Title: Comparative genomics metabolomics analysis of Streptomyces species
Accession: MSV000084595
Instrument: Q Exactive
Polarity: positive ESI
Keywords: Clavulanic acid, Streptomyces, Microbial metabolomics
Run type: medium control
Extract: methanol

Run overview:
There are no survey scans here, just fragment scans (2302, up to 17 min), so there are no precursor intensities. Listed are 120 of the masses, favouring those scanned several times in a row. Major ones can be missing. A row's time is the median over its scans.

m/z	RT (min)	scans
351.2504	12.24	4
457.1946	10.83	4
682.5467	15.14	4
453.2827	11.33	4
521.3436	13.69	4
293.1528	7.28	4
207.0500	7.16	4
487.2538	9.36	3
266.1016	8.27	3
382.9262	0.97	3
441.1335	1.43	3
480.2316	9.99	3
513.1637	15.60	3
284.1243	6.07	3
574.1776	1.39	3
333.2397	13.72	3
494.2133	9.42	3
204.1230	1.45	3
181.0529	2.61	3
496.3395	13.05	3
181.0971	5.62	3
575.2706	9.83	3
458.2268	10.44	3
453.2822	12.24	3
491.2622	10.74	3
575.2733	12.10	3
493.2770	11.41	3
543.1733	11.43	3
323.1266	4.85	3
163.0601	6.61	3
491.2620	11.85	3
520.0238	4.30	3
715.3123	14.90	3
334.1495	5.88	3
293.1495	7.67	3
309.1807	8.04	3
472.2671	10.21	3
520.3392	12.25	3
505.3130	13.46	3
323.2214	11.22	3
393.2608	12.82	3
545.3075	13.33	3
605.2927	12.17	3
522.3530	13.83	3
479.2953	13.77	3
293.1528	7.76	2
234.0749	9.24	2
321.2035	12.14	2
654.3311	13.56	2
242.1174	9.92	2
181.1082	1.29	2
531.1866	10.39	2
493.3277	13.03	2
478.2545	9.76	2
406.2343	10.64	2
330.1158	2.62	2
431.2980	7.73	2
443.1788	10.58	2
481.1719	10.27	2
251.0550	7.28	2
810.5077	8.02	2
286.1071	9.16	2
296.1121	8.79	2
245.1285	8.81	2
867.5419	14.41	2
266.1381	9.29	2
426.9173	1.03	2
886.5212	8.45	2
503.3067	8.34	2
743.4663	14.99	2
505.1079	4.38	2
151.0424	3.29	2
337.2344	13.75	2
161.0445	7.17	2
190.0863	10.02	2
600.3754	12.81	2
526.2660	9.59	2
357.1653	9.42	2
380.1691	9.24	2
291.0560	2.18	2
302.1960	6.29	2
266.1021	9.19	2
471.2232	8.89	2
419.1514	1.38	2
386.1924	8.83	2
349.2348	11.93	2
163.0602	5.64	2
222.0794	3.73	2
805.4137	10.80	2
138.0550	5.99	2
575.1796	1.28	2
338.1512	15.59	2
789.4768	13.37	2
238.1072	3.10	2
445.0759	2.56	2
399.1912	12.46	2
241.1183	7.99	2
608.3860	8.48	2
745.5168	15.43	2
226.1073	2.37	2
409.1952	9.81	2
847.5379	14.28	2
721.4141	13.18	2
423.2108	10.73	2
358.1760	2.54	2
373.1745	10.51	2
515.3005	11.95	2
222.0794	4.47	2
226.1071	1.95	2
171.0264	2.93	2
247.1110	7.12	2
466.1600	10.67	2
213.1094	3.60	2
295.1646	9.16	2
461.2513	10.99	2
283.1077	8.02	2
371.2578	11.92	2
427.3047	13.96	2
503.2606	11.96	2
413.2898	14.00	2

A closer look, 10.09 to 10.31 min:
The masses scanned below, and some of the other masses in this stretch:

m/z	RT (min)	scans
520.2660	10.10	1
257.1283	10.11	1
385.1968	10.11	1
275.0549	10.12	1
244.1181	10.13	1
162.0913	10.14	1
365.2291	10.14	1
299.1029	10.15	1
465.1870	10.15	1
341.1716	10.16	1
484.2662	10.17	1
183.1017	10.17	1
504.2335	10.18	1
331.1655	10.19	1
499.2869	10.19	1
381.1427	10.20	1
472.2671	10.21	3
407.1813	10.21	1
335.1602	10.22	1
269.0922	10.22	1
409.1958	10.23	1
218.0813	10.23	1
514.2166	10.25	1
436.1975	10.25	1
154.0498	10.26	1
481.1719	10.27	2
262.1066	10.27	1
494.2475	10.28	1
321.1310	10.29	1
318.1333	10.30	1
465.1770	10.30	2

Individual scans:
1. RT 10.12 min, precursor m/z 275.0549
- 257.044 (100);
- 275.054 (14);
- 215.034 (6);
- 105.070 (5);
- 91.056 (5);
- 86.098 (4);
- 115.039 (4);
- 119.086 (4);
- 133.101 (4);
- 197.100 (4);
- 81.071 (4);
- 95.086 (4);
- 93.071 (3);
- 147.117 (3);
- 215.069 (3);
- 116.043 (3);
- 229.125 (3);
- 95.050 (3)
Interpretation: Ion C14H11O6+, likely [M+H]+ of C14H10O6; structure open. (p = 0.82).
Peak formulas, by exact mass:
  275.054 C14H11O6+ precursor
  257.044 C14H9O5+
  215.034 C12H7O4+

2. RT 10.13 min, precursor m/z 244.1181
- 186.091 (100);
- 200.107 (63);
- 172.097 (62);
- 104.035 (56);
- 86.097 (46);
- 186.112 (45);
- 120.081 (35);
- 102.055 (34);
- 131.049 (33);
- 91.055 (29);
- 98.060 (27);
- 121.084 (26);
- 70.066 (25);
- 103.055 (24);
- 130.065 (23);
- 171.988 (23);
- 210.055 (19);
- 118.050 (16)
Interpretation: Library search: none. No formula scored well. Mass differences fit C6H10O4 to 98.060. Fragments with one fitting formula: 172.097 C8H14NO3+, 120.081 C8H10N+, 118.050 C4H8NO3+, 104.035 C3H6NO3+, 102.055 C4H8NO2+, 98.060 C5H8NO+, 91.055 C7H7+, 86.097 C5H12N+. Possible markers: 120.081 (phenylalanine immonium), 91.055 (benzyl or tropylium).

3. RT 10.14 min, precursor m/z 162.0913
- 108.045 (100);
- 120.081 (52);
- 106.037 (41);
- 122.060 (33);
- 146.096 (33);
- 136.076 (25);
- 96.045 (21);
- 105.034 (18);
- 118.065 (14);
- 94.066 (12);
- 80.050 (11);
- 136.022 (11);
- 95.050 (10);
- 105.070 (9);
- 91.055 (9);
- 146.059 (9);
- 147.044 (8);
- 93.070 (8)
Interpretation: The ion is C10H12NO+. (p = 1.00).
Structure candidates for C10H13NO2 [M+H-H2O]+, most likely first:
  phenacetin, CCOc1ccc(NC(C)=O)cc1, p=16%
  none of these, p=84%
Peak formulas, by exact mass:
  136.076 C8H10NO+
  122.060 C7H8NO+
  120.081 C8H10N+
  118.065 C8H8N+
  108.045 C6H6NO+
  105.070 C8H9+
  105.034 C7H5O+
  96.045 C5H6NO+
  95.050 C6H7O+
  94.066 C6H8N+
  93.070 C7H9+
  91.055 C7H7+
  80.050 C5H6N+

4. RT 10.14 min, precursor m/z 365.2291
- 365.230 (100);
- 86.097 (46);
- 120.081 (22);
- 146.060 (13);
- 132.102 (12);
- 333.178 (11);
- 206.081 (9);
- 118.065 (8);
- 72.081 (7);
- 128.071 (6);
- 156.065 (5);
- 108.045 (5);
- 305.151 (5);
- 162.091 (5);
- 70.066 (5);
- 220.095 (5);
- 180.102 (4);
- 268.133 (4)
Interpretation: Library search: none. No formula scored well. Fragments with one fitting formula: 162.091 C10H12NO+, 156.065 C7H10NO3+, 132.102 C6H14NO2+, 128.071 C6H10NO2+, 120.081 C8H10N+, 118.065 C8H8N+, 108.045 C6H6NO+, 86.097 C5H12N+. Possible markers: 120.081 (phenylalanine immonium), 86.097 (leucine or isoleucine immonium).

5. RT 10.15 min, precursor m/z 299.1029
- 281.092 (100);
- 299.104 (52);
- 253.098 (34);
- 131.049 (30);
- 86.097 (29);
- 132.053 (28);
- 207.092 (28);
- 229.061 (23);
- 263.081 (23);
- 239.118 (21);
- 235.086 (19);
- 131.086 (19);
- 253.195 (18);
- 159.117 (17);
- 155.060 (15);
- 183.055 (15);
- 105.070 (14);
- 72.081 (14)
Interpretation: Ion formula probably C16H15N2O4+. (p = 0.87).
Structure candidates for C16H14N2O4 [M+H]+, most likely first:
  amlexanox, CC(C)c1ccc2oc3nc(N)c(C(=O)O)cc3c(=O)c2c1, p=20%
  none of these, p=80%
Peak formulas, by exact mass:
  299.104 C16H15N2O4+ precursor
  281.092 C16H13N2O3+
  263.081 C16H11N2O2+
  253.098 C15H13N2O2+
  235.086 C15H11N2O+
  229.061 C12H9N2O3+
  207.092 C14H11N2+
  183.055 C11H7N2O+
  155.060 C10H7N2+
  131.086 C10H11+
  131.049 C9H7O+
  105.070 C8H9+

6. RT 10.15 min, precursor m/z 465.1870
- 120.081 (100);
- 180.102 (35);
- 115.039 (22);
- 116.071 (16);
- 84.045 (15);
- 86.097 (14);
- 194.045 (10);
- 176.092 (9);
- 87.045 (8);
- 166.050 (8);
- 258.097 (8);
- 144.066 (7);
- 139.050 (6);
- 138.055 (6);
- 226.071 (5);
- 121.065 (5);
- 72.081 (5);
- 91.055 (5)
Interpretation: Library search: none. Candidate ion formulas, none certain: C22H29N2O9+, score 0.61. Top candidate: [M+H]+ of C22H28N2O9. Under C22H29N2O9+: fragment formulas: 226.071 C10H12NO5+, 194.045 C9H8NO4+, 180.102 C10H14NO2+, 176.092 C7H14NO4+, 166.050 C8H8NO3+, 144.066 C6H10NO3+, 139.050 C6H7N2O2+, 138.055 C7H8NO2+, 121.065 C8H9O+, 120.081 C8H10N+, 116.071 C5H10NO2+, 115.039 C5H7O3+, 91.055 C7H7+, 87.045 C4H7O2+, 86.097 C5H12N+, 84.045 C4H6NO+, 72.081 C4H10N+.

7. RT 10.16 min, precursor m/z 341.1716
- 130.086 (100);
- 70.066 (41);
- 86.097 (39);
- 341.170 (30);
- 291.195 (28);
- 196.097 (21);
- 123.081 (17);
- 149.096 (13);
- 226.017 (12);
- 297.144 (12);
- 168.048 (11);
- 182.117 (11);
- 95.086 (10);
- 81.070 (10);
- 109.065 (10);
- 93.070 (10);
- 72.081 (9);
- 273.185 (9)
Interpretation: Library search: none. No formula scored well. Fragments with one fitting formula: 149.096 C10H13O+, 130.086 C6H12NO2+, 123.081 C8H11O+, 109.065 C7H9O+, 95.086 C7H11+, 93.070 C7H9+, 86.097 C5H12N+, 81.070 C6H9+, 72.081 C4H10N+. Possible markers: 86.097 (leucine or isoleucine immonium).

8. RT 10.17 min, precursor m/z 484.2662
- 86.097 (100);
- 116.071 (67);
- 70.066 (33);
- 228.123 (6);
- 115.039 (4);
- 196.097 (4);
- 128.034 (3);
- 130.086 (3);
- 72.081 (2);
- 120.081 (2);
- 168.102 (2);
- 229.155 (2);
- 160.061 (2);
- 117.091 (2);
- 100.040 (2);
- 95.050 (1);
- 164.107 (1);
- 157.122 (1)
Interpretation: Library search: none. No formula scored well. Fragments with one fitting formula: 116.071 C5H10NO2+, 86.097 C5H12N+. Possible markers: 86.097 (leucine or isoleucine immonium).

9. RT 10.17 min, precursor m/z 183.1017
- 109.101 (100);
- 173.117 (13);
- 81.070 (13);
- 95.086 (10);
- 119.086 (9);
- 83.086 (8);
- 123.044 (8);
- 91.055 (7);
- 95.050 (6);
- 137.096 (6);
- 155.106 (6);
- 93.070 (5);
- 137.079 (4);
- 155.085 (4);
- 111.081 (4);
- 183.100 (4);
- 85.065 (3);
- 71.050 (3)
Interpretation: Ion C10H15O3+, likely [M+H]+ of C10H14O3; structure open. (p = 0.73).
Peak formulas, by exact mass:
  183.100 C10H15O3+ precursor
  155.106 C9H15O2+
  137.096 C9H13O+
  123.044 C7H7O2+
  119.086 C9H11+
  109.101 C8H13+
  95.086 C7H11+
  95.050 C6H7O+
  93.070 C7H9+
  91.055 C7H7+
  83.086 C6H11+
  81.070 C6H9+

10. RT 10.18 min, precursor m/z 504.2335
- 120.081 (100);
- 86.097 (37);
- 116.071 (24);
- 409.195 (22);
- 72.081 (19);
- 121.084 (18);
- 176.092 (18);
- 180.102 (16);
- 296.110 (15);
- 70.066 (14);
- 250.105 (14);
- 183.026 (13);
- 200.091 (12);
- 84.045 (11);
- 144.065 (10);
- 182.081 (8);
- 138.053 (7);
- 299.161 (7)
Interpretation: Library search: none. No formula scored well. Fragments with one fitting formula: 144.065 C6H10NO3+, 120.081 C8H10N+, 116.071 C5H10NO2+, 86.097 C5H12N+, 84.045 C4H6NO+. Possible markers: 120.081 (phenylalanine immonium), 86.097 (leucine or isoleucine immonium).

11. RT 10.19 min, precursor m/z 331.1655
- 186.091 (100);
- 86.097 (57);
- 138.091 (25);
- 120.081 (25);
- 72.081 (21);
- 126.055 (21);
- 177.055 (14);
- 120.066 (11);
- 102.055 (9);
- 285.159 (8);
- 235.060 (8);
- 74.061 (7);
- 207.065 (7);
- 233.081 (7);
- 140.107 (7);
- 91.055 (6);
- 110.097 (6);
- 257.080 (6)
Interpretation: Ion formula probably C18H23N2O4+. (p = 0.60).
Peak formulas, by exact mass:
  233.081 C13H13O4+
  207.065 C11H11O4+
  186.091 C12H12NO+
  177.055 C10H9O3+
  140.107 C8H14NO+
  138.091 C8H12NO+
  126.055 C6H8NO2+
  120.081 C8H10N+
  120.066 C4H10NO3+
  110.097 C7H12N+
  102.055 C4H8NO2+
  91.055 C7H7+
  86.097 C5H12N+
  74.061 C3H8NO+
  72.081 C4H10N+

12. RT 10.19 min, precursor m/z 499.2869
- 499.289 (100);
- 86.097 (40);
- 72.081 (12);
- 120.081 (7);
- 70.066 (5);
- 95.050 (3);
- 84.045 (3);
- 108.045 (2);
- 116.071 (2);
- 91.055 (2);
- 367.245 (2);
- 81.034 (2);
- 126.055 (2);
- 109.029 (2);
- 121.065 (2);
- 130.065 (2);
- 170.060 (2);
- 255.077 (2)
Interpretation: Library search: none. No formula scored well. Fragments with one fitting formula: 120.081 C8H10N+, 116.071 C5H10NO2+, 108.045 C6H6NO+, 95.050 C6H7O+, 86.097 C5H12N+. Possible markers: 120.081 (phenylalanine immonium), 86.097 (leucine or isoleucine immonium).

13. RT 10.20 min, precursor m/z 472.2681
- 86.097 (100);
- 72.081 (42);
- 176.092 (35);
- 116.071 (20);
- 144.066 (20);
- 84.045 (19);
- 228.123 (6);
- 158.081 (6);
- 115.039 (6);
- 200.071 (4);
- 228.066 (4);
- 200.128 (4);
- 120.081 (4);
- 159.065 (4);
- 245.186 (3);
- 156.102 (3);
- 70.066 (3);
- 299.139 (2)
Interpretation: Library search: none. No formula scored well. Fragments with one fitting formula: 158.081 C7H12NO3+, 144.066 C6H10NO3+, 116.071 C5H10NO2+, 115.039 C5H7O3+, 86.097 C5H12N+, 84.045 C4H6NO+. Possible markers: 86.097 (leucine or isoleucine immonium), 84.045 (glutamate or glutamine fragment).

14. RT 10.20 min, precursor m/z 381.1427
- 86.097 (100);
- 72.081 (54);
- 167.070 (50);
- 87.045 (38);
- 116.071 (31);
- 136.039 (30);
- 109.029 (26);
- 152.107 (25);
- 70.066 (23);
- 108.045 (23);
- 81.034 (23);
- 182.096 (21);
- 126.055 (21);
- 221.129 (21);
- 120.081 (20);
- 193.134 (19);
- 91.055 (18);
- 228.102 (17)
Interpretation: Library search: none. No formula scored well. Fragments with one fitting formula: 152.107 C9H14NO+, 126.055 C6H8NO2+, 120.081 C8H10N+, 116.071 C5H10NO2+, 109.029 C6H5O2+, 108.045 C6H6NO+, 91.055 C7H7+, 87.045 C4H7O2+, 86.097 C5H12N+, 81.034 C5H5O+. Possible markers: 120.081 (phenylalanine immonium), 91.055 (benzyl or tropylium), 86.097 (leucine or isoleucine immonium).

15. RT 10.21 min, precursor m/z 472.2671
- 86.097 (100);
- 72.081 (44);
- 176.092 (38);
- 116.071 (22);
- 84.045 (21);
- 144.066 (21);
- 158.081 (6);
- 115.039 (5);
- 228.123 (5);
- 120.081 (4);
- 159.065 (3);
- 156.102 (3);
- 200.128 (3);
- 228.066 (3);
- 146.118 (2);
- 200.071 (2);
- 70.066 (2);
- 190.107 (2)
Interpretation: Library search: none. No formula scored well. Fragments with one fitting formula: 158.081 C7H12NO3+, 144.066 C6H10NO3+, 116.071 C5H10NO2+, 115.039 C5H7O3+, 86.097 C5H12N+, 84.045 C4H6NO+. Possible markers: 86.097 (leucine or isoleucine immonium), 84.045 (glutamate or glutamine fragment).

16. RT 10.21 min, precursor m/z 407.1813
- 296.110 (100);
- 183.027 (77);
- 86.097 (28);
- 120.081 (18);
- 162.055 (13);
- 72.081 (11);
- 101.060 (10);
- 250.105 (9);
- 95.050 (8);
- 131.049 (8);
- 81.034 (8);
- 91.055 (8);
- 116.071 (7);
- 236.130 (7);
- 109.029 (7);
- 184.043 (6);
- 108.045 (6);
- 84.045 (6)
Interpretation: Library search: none. No formula scored well. Fragments with one fitting formula: 120.081 C8H10N+, 116.071 C5H10NO2+, 109.029 C6H5O2+, 108.045 C6H6NO+, 101.060 C5H9O2+, 95.050 C6H7O+, 91.055 C7H7+, 86.097 C5H12N+, 84.045 C4H6NO+, 81.034 C5H5O+. Possible markers: 120.081 (phenylalanine immonium), 86.097 (leucine or isoleucine immonium).

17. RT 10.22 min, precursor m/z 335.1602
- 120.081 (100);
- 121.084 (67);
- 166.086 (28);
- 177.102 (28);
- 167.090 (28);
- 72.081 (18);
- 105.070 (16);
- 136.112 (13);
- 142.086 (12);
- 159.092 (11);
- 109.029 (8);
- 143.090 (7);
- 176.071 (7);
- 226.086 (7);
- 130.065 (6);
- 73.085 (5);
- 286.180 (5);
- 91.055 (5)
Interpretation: Ion formula probably C17H23N2O5+. (p = 0.62). Class: Carboxylic acids and derivatives.
Peak formulas, by exact mass:
  226.086 C14H12NO2+
  177.102 C10H13N2O+
  176.071 C10H10NO2+
  166.086 C9H12NO2+
  159.092 C10H11N2+
  142.086 C7H12NO2+
  136.112 C9H14N+
  130.065 C9H8N+
  120.081 C8H10N+
  109.029 C6H5O2+
  105.070 C8H9+
  91.055 C7H7+
  72.081 C4H10N+

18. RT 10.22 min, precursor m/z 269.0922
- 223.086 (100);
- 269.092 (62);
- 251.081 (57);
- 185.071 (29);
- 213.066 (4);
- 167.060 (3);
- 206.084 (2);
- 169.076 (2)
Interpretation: Tentatively 4-oxo-4-(9H-pyrido[3,4-b]indol-1-yl)butanoic acid, O=C(O)CCC(=O)c1nccc2c1[nH]c1ccccc12 (C15H12N2O3, [M+H]+). (p = 0.54).
Structure candidates for C15H12N2O3 [M+H]+, most likely first:
  4-oxo-4-(9H-pyrido[3,4-b]indol-1-yl)butanoic acid, O=C(O)CCC(=O)c1nccc2c1[nH]c1ccccc12, p=54%
  none of these, p=46%
Peak formulas, by exact mass:
  269.092 C15H13N2O3+ precursor
  251.081 C15H11N2O2+
  223.086 C14H11N2O+
  185.071 C11H9N2O+

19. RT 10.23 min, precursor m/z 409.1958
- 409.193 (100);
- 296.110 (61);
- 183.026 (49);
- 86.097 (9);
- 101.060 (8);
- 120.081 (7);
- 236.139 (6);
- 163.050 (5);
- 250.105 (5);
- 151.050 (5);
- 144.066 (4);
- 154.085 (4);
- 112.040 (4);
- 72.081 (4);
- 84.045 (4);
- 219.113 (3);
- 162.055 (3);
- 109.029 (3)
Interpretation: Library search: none. No formula scored well. Fragments with one fitting formula: 163.050 C8H7N2O2+, 144.066 C6H10NO3+, 120.081 C8H10N+, 112.040 C5H6NO2+, 101.060 C5H9O2+, 86.097 C5H12N+, 84.045 C4H6NO+.

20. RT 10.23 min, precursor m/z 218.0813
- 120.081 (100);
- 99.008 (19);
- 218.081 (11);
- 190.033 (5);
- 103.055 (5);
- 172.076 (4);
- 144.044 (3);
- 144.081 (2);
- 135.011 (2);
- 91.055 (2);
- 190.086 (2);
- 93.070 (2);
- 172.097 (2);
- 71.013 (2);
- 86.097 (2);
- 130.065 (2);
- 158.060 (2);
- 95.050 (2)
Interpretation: The ion is C12H12NO3+. (p = 1.00).
Peak formulas, by exact mass:
  218.081 C12H12NO3+ precursor
  120.081 C8H10N+
  103.055 C8H7+
  99.008 C4H3O3+

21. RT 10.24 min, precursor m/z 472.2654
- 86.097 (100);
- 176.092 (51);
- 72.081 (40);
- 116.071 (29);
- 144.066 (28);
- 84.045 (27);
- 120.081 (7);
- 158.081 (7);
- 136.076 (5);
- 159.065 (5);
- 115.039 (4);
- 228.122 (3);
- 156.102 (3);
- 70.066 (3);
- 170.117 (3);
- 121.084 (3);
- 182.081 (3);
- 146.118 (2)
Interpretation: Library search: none. No formula scored well. Fragments with one fitting formula: 158.081 C7H12NO3+, 144.066 C6H10NO3+, 136.076 C8H10NO+, 120.081 C8H10N+, 116.071 C5H10NO2+, 86.097 C5H12N+, 84.045 C4H6NO+. Possible markers: 86.097 (leucine or isoleucine immonium), 84.045 (glutamate or glutamine fragment).

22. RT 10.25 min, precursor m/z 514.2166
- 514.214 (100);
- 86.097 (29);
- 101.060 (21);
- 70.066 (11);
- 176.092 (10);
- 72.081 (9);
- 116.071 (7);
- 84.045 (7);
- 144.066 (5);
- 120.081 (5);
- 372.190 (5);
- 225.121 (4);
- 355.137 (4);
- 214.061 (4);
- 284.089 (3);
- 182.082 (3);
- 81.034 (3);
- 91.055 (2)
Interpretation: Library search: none. No formula scored well. Fragments with one fitting formula: 144.066 C6H10NO3+, 120.081 C8H10N+, 116.071 C5H10NO2+, 101.060 C5H9O2+, 91.055 C7H7+, 86.097 C5H12N+, 84.045 C4H6NO+. Possible markers: 120.081 (phenylalanine immonium), 86.097 (leucine or isoleucine immonium), 84.045 (glutamate or glutamine fragment).

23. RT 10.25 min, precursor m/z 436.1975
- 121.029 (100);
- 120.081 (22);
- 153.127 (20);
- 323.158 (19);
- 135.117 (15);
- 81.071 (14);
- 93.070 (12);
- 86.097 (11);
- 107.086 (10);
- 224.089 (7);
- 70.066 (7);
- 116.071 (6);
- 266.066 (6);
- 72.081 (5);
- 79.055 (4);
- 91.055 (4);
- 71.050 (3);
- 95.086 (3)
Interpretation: The ion is C22H30NO8+. (p = 0.95). Class: Carboxylic acids and derivatives.
Peak formulas, by exact mass:
  266.066 C12H12NO6+
  153.127 C10H17O+
  135.117 C10H15+
  121.029 C7H5O2+
  120.081 C8H10N+
  116.071 C5H10NO2+
  107.086 C8H11+
  93.070 C7H9+
  86.097 C5H12N+
  81.071 C6H9+
  79.055 C6H7+
  72.081 C4H10N+
  70.066 C4H8N+

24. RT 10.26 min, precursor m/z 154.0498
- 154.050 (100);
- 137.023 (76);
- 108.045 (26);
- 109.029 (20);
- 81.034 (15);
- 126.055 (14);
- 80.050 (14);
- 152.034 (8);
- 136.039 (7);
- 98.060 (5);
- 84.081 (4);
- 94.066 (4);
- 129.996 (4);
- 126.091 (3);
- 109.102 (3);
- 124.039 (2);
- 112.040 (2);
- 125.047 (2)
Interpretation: Ion C7H8NO3+, likely [M+H]+ of C7H7NO3; structure open. (p = 0.75).
Peak formulas, by exact mass:
  154.050 C7H8NO3+ precursor
  137.023 C7H5O3+
  136.039 C7H6NO2+
  126.055 C6H8NO2+
  109.029 C6H5O2+
  108.045 C6H6NO+
  98.060 C5H8NO+
  81.034 C5H5O+
  80.050 C5H6N+

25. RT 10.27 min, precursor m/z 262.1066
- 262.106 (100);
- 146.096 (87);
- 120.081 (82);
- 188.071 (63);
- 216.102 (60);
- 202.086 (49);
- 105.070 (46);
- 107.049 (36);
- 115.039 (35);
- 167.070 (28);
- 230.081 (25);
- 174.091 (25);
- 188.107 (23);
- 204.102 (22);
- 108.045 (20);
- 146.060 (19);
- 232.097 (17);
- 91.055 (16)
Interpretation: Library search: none. Candidate ion formulas, none certain: C14H16NO4+, score 0.88. Top candidate: [M+H]+ of C14H15NO4. Under C14H16NO4+: fragment formulas: 232.097 C13H14NO3+, 230.081 C13H12NO3+, 216.102 C13H14NO2+, 204.102 C12H14NO2+, 202.086 C12H12NO2+, 188.107 C12H14NO+, 188.071 C11H10NO2+, 174.091 C11H12NO+, 167.070 C9H11O3+, 146.096 C10H12N+, 146.060 C9H8NO+, 120.081 C8H10N+, 115.039 C5H7O3+, 108.045 C6H6NO+, 107.049 C7H7O+, 105.070 C8H9+, 91.055 C7H7+. Mass differences fit CH4O to 230.081, CH2O2 to 216.102, C2H4O2 to 202.086, C2H2O3 to 188.107.

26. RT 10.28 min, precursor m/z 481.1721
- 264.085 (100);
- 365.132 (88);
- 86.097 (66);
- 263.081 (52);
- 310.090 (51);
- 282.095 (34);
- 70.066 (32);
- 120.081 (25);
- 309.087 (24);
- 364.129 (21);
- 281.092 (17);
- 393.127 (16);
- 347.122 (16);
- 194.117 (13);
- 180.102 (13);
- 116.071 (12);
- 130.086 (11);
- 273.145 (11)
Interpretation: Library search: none. No formula scored well. Fragments with one fitting formula: 130.086 C6H12NO2+, 120.081 C8H10N+, 116.071 C5H10NO2+, 86.097 C5H12N+. Possible markers: 120.081 (phenylalanine immonium), 86.097 (leucine or isoleucine immonium).

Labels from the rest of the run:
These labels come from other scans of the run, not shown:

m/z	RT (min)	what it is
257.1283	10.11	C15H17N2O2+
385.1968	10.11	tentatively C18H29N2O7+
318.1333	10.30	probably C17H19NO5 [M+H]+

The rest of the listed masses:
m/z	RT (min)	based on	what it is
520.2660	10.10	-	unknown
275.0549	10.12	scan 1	probably C14H10O6 [M+H]+
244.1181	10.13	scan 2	unknown
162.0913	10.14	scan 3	C10H12NO+
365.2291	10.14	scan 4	unknown
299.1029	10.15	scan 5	tentatively C16H15N2O4+
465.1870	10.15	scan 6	unknown
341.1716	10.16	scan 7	unknown
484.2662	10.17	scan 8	unknown
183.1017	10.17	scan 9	probably C10H14O3 [M+H]+
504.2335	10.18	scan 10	unknown
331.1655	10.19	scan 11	tentatively C18H23N2O4+
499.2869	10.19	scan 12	unknown
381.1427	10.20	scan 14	unknown
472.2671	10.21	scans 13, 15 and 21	unknown
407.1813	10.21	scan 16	unknown
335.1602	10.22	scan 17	tentatively C17H23N2O5+
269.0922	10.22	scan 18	tentatively 4-oxo-4-(9H-pyrido[3,4-b]indol-1-yl)butanoic acid, C15H12N2O3 [M+H]+
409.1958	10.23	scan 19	unknown
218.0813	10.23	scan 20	C12H12NO3+
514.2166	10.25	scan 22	unknown
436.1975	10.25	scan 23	C22H30NO8+
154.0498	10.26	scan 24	probably C7H7NO3 [M+H]+
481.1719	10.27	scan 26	unknown
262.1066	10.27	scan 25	unknown
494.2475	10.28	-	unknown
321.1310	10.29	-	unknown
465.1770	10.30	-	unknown